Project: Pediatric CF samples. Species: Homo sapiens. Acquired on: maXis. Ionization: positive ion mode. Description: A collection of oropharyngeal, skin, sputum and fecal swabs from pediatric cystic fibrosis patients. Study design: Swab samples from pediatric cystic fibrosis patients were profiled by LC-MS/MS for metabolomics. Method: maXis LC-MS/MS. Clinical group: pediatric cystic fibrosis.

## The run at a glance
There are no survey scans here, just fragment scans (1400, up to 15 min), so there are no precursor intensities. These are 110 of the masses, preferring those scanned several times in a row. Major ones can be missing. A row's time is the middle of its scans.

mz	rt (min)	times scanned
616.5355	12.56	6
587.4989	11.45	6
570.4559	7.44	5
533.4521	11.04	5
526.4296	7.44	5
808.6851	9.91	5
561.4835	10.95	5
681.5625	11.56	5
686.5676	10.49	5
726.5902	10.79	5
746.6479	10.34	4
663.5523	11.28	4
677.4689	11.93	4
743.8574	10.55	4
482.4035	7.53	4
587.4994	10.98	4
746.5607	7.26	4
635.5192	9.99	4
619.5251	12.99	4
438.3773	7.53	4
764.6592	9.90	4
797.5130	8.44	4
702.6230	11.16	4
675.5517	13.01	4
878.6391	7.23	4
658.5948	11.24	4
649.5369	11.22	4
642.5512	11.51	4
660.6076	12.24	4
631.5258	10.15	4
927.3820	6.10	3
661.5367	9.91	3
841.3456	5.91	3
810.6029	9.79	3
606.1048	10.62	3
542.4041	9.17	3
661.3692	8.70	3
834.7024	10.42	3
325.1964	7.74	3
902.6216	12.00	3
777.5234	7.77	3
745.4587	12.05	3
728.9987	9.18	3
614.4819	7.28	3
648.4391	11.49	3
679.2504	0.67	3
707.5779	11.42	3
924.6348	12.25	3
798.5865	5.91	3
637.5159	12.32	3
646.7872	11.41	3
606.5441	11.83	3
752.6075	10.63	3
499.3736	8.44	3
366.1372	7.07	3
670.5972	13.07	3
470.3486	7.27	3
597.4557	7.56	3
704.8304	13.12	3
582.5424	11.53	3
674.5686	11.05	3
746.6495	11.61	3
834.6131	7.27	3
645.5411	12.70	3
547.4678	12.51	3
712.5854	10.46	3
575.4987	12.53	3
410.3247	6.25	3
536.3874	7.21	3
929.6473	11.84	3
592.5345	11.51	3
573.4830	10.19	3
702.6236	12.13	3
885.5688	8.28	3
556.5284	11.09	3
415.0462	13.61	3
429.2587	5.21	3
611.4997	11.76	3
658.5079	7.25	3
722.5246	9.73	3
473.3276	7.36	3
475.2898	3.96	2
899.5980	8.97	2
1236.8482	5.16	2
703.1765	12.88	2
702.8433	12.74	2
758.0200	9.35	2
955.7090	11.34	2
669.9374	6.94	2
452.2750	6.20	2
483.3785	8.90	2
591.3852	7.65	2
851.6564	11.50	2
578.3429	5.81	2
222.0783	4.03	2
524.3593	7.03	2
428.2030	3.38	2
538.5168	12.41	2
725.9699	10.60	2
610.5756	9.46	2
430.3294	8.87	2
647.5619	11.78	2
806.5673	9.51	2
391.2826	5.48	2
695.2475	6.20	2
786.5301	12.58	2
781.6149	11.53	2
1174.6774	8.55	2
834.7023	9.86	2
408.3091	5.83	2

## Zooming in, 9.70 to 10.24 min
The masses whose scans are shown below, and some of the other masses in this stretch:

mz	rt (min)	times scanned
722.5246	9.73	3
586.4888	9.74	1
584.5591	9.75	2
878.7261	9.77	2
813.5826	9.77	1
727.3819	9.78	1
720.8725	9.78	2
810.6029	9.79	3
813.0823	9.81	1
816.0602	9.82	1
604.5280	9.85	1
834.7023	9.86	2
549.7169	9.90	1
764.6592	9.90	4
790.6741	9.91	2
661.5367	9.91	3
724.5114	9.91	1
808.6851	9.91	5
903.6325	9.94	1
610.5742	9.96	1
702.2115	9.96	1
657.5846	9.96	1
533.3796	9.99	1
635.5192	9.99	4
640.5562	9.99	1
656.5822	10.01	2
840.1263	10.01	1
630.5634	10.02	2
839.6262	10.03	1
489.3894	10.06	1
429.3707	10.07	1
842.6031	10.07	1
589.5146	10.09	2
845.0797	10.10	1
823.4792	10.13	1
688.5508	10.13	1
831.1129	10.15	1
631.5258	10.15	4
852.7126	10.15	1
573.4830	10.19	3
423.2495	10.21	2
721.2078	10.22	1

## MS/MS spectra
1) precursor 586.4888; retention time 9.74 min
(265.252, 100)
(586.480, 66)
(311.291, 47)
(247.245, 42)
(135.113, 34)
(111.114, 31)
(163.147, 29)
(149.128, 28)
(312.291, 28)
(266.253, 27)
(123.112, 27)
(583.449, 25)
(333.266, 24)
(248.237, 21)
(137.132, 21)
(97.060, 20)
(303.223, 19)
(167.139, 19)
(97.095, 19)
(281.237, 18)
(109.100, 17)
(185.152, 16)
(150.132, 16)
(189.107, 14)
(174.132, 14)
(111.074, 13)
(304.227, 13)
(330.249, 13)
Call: Low-mass fragments fit 149.128 C6H17N2O2+, 137.132 C10H17+.

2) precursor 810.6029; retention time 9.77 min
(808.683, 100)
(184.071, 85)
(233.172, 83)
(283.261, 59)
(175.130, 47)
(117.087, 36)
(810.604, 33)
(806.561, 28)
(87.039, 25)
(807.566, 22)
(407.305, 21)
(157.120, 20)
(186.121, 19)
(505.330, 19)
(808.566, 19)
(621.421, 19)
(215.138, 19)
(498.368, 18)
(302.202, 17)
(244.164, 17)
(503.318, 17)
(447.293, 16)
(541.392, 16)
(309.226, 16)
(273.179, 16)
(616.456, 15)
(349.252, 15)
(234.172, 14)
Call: Ion formula probably C46H85NO8P+. This scan alone may not settle the call.

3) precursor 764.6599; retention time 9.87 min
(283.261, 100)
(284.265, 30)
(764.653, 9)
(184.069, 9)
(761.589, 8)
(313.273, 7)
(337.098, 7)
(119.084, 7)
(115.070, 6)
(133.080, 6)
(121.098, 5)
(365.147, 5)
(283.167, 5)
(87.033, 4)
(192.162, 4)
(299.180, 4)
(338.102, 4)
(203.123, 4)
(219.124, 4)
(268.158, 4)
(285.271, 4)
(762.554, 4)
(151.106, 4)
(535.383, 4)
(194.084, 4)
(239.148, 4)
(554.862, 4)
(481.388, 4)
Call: Ion formula probably C43H90NO9+. This scan alone may not settle the call.

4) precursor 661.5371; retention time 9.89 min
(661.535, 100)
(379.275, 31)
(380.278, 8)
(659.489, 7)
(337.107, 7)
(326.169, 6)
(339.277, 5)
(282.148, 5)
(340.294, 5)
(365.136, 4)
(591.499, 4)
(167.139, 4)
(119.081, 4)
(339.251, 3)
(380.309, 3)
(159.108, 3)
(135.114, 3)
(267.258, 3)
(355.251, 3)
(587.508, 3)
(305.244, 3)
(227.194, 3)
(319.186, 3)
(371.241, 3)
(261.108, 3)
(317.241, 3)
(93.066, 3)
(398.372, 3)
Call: Low-mass fragments fit 119.081 C4H11N2O2+.

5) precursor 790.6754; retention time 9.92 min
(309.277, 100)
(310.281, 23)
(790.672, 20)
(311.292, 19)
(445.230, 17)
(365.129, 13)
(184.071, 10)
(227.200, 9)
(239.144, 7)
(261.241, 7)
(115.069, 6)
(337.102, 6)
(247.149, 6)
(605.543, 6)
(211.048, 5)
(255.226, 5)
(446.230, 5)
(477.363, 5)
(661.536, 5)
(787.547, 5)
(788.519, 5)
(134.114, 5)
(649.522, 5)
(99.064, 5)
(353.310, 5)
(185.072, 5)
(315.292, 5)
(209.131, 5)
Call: Ion formula probably C45H92NO9+. This scan alone may not settle the call. (p = 0.71).
Peak assignments: 209.131 C16H17+; 227.200 C14H27O2+; 239.144 C17H19O+; 261.241 C15H33O3+; 309.277 C20H37O2+; 311.292 C20H39O2+; 649.522 C36H73O9+; 790.672 C45H92NO9+ precursor

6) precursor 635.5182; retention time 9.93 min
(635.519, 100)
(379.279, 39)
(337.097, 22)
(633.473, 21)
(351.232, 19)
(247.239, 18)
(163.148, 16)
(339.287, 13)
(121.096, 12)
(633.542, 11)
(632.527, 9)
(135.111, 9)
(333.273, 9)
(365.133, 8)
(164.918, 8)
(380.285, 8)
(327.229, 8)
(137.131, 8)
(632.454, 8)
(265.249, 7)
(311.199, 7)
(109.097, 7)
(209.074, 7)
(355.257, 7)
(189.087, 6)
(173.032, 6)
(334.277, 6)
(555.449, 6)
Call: Ion formula probably C37H72NaO6+. Another ion of the same compound would help confirm this.

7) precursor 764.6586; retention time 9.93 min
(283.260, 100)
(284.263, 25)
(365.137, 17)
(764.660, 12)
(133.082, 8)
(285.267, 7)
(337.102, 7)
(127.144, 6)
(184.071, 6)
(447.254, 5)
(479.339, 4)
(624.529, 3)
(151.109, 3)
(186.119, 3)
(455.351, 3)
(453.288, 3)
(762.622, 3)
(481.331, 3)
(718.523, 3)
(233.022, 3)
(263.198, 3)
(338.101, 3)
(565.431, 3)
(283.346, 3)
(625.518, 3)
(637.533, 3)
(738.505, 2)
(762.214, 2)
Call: Ion formula probably C43H90NO9+. This scan alone may not settle the call. Much of the strong signal is not assigned to this ion.

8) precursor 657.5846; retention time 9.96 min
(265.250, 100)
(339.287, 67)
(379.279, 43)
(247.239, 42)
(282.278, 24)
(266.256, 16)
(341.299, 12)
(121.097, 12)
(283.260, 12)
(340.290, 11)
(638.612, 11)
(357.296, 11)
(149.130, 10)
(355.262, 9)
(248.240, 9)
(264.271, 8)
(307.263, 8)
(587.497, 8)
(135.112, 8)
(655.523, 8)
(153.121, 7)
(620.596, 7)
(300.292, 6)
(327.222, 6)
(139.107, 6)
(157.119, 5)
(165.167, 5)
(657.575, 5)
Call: Low-mass fragments fit 135.112 C5H15N2O2+, 121.097 C4H13N2O2+.

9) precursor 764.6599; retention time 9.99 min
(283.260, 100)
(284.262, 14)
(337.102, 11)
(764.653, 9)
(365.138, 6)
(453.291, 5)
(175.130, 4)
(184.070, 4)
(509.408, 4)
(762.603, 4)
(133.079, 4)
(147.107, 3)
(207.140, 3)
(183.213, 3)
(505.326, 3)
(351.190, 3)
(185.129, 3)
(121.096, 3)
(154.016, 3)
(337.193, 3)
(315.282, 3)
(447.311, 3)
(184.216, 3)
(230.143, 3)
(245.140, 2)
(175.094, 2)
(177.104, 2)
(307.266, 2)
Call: Ion formula probably C43H90NO9+. This scan alone may not settle the call. Much of the strong signal is not assigned to this ion.

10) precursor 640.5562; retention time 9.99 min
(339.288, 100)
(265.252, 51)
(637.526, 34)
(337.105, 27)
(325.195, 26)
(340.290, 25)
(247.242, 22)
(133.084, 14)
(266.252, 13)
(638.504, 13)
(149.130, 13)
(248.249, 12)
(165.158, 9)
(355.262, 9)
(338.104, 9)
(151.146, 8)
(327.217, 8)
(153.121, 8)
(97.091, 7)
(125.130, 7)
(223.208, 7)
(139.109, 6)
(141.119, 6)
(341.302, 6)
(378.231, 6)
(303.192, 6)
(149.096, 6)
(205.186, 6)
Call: Low-mass fragments fit 149.096 C10H13O+.

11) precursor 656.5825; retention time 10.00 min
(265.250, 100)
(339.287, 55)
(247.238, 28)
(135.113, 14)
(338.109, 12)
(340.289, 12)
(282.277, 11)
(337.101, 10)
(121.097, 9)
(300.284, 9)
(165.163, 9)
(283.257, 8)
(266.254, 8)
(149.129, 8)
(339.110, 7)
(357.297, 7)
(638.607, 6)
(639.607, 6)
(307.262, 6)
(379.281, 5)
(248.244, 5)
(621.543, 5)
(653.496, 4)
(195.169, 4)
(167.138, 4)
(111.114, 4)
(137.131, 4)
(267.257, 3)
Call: Ion formula probably C39H78NO6+.

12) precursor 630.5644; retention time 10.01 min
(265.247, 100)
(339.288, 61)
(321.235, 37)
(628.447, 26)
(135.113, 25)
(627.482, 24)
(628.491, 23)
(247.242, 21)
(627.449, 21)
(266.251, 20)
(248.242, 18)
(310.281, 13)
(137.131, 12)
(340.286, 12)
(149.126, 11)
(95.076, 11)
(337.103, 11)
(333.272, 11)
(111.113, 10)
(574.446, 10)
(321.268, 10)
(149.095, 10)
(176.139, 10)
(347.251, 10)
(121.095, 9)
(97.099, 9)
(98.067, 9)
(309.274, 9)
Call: C37H76NO6+; most likely C37H72O6 as [M+NH4]+. No structure assigned. Much of the strong signal is not assigned to this ion.

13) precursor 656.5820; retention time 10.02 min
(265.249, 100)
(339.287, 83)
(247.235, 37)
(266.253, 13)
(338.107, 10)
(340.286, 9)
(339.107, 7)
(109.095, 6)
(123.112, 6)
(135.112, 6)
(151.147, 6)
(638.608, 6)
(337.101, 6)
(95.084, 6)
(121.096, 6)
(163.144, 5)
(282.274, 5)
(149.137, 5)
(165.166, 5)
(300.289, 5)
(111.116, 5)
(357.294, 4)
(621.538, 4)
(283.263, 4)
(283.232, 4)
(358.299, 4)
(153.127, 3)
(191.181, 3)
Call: Ion formula probably C39H78NO6+. Much of the strong signal is not assigned to this ion.

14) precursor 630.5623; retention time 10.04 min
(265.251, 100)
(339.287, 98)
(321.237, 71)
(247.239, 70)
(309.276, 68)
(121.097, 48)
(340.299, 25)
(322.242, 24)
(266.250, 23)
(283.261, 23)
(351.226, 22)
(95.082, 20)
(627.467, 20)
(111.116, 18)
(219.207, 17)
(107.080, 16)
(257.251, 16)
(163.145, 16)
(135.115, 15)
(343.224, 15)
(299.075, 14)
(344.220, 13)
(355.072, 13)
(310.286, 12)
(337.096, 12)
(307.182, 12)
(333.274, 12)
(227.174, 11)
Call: Ion formula probably C37H76NO6+. This scan alone may not settle the call.

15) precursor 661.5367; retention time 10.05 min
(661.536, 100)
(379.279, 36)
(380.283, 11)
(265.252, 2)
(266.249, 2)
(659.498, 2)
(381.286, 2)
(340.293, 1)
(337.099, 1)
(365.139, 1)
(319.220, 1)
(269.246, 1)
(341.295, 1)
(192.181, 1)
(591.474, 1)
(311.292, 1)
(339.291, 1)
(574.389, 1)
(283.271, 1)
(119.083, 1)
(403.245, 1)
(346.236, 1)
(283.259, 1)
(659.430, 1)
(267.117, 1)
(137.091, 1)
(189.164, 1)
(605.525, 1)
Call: Ion formula probably C39H74NaO6+. (p = 0.57).
Peak assignments: 265.252 C18H33O+; 379.279 C21H40NaO4+; 661.536 C39H74NaO6+ precursor

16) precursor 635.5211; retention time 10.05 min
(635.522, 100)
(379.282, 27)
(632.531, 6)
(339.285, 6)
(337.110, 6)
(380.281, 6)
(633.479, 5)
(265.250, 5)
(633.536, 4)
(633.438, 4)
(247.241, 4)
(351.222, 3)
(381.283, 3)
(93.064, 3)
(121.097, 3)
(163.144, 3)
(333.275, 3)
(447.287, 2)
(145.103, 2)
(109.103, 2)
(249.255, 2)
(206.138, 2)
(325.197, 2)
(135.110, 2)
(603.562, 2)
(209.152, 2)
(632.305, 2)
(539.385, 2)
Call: Appears at about the same time as scan 12, and the two masses fit one molecule, C37H72O6, as [M+NH4]+ there and [M+Na]+ here. The ion is then C37H72NaO6+.
Peak assignments: 209.152 C11H22NaO2+; 247.241 C18H31+; 265.250 C16H34NaO+; 325.197 C16H30NaO5+; 333.275 C20H38NaO2+; 339.285 C19H40NaO3+; 379.282 C21H40NaO4+; 635.522 C37H72NaO6+ precursor
Ranked candidates for C37H72O6 [M+Na]+: 0.08 CCCCCCCCCCCCCCCC(=O)OC(CCCCCCCCCCC)CCCCCC(=O)OCC(O)CO; 0.08 CCCCCCCCCCCCCCCC(=O)OC(CCCCCCCCC)CCCCCCCC(=O)OCC(O)CO; 0.07 CCCCCCCCCCCCCCCC(=O)OC(CCCCCCCCCCC)CCCCCC(=O)OC(CO)CO; 0.07 CCCCCCCCCCCCCCCC(=O)OCC(CO)(CO)COC(=O)CCCCCCCCCCCCCCC; 0.70 not listed

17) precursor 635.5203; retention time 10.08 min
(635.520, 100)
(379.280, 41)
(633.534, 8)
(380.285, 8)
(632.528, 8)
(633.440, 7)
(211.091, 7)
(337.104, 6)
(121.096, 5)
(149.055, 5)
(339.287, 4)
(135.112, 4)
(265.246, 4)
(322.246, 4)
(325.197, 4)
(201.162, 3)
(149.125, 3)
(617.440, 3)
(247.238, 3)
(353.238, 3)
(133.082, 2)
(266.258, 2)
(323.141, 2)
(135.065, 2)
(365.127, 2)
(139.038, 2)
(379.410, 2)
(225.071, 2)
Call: Comes out with scan 12, and the two masses fit one molecule, C37H72O6, as [M+NH4]+ there and [M+Na]+ here. So this ion is probably C37H72NaO6+.

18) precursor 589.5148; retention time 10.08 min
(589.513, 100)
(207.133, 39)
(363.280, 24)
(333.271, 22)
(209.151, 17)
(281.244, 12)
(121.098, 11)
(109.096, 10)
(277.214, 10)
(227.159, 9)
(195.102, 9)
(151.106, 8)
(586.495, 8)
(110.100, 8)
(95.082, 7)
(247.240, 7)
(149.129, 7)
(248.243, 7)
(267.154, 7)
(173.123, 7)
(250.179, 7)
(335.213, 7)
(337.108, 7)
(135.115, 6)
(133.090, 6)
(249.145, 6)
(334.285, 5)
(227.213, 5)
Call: Ion formula probably C36H70NaO4+. Another ion of the same compound would help confirm this.

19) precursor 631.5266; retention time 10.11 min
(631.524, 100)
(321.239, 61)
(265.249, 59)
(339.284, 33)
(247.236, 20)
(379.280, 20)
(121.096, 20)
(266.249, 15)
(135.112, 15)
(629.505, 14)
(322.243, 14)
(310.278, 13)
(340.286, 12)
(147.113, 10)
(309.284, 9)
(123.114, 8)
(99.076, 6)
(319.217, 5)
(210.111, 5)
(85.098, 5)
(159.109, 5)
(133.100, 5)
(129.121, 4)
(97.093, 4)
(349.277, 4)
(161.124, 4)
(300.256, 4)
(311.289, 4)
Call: Ion formula probably C38H72NaO5+. (p = 0.58).
Peak assignments: 265.249 C16H34NaO+; 321.239 C18H34NaO3+; 339.284 C19H40NaO3+; 379.280 C21H40NaO4+; 631.524 C38H72NaO5+ precursor

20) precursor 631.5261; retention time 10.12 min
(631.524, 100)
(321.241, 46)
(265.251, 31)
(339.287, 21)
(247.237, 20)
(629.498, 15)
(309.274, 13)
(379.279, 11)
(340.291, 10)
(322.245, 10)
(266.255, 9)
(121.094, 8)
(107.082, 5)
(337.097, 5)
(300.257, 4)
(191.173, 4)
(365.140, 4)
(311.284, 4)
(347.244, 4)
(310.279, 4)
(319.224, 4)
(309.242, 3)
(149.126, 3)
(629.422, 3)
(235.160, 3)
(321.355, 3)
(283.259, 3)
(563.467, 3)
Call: Ion formula probably C38H72NaO5+.
Peak assignments: 265.251 C18H33O+; 309.242 C19H33O3+; 309.274 C18H38NaO2+; 319.224 C18H32NaO3+; 379.279 C21H40NaO4+; 631.524 C38H72NaO5+ precursor

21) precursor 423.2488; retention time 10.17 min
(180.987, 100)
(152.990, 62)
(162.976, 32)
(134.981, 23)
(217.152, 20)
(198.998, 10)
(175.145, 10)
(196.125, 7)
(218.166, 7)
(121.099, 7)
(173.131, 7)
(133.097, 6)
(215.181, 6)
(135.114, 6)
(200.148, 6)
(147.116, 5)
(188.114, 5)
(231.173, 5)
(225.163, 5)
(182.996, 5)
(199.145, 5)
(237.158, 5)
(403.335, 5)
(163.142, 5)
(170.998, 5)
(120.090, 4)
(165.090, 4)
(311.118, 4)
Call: Ion formula probably C20H40O7P+. This scan alone may not settle the call. Much of the strong signal is not assigned to this ion.

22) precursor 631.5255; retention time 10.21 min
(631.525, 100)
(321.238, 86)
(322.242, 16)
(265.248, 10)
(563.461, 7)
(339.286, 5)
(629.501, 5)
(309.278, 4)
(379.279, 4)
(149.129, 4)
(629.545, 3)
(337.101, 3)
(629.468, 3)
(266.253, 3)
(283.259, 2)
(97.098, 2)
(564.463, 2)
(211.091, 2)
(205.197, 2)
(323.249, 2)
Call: C38H72NaO5+; most likely C38H72O5 as [M+Na]+. No structure assigned. (p = 0.82).
Peak assignments: 265.248 C16H34NaO+; 309.278 C20H37O2+; 321.238 C18H34NaO3+; 339.286 C19H40NaO3+; 379.279 C21H40NaO4+; 563.461 C33H64NaO5+ (C5H8 lost); 631.525 C38H72NaO5+ precursor

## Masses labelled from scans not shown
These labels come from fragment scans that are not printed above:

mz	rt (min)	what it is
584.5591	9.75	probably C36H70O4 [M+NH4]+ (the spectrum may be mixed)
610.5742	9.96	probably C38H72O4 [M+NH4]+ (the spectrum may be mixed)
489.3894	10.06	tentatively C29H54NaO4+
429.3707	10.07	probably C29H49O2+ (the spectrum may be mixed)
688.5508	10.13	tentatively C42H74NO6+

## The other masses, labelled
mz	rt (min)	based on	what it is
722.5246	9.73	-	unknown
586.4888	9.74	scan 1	unknown
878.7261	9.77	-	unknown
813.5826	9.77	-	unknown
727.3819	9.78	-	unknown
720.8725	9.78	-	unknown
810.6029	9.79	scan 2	tentatively C46H85NO8P+
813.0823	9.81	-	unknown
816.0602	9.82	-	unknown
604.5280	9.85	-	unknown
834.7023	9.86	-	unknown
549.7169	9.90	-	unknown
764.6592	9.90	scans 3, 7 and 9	tentatively C43H90NO9+
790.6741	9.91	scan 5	tentatively C45H92NO9+
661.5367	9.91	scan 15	tentatively C39H74NaO6+
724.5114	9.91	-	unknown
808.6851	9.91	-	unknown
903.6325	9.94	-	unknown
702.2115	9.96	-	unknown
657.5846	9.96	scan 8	unknown
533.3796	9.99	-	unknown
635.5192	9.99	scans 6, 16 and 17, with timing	probably [M+Na]+ of the molecule that gives 630.5634 (C37H72O6)
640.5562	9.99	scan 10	unknown
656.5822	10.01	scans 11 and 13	tentatively C39H78NO6+
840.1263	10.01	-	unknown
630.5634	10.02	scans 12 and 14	probably C37H72O6 [M+NH4]+ (the spectrum may be mixed)
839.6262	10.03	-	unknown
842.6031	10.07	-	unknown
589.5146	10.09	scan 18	tentatively C36H70NaO4+
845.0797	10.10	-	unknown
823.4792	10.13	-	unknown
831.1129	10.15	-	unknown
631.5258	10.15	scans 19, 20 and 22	probably C38H72O5 [M+Na]+
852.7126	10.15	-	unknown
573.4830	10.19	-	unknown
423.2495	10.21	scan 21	tentatively C20H40O7P+ (the spectrum may be mixed)
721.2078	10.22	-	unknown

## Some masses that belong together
- At 10.02 min, 2 masses probably come from one molecule, C37H72O6: 630.5634 [M+NH4]+ and 635.5192 [M+Na]+.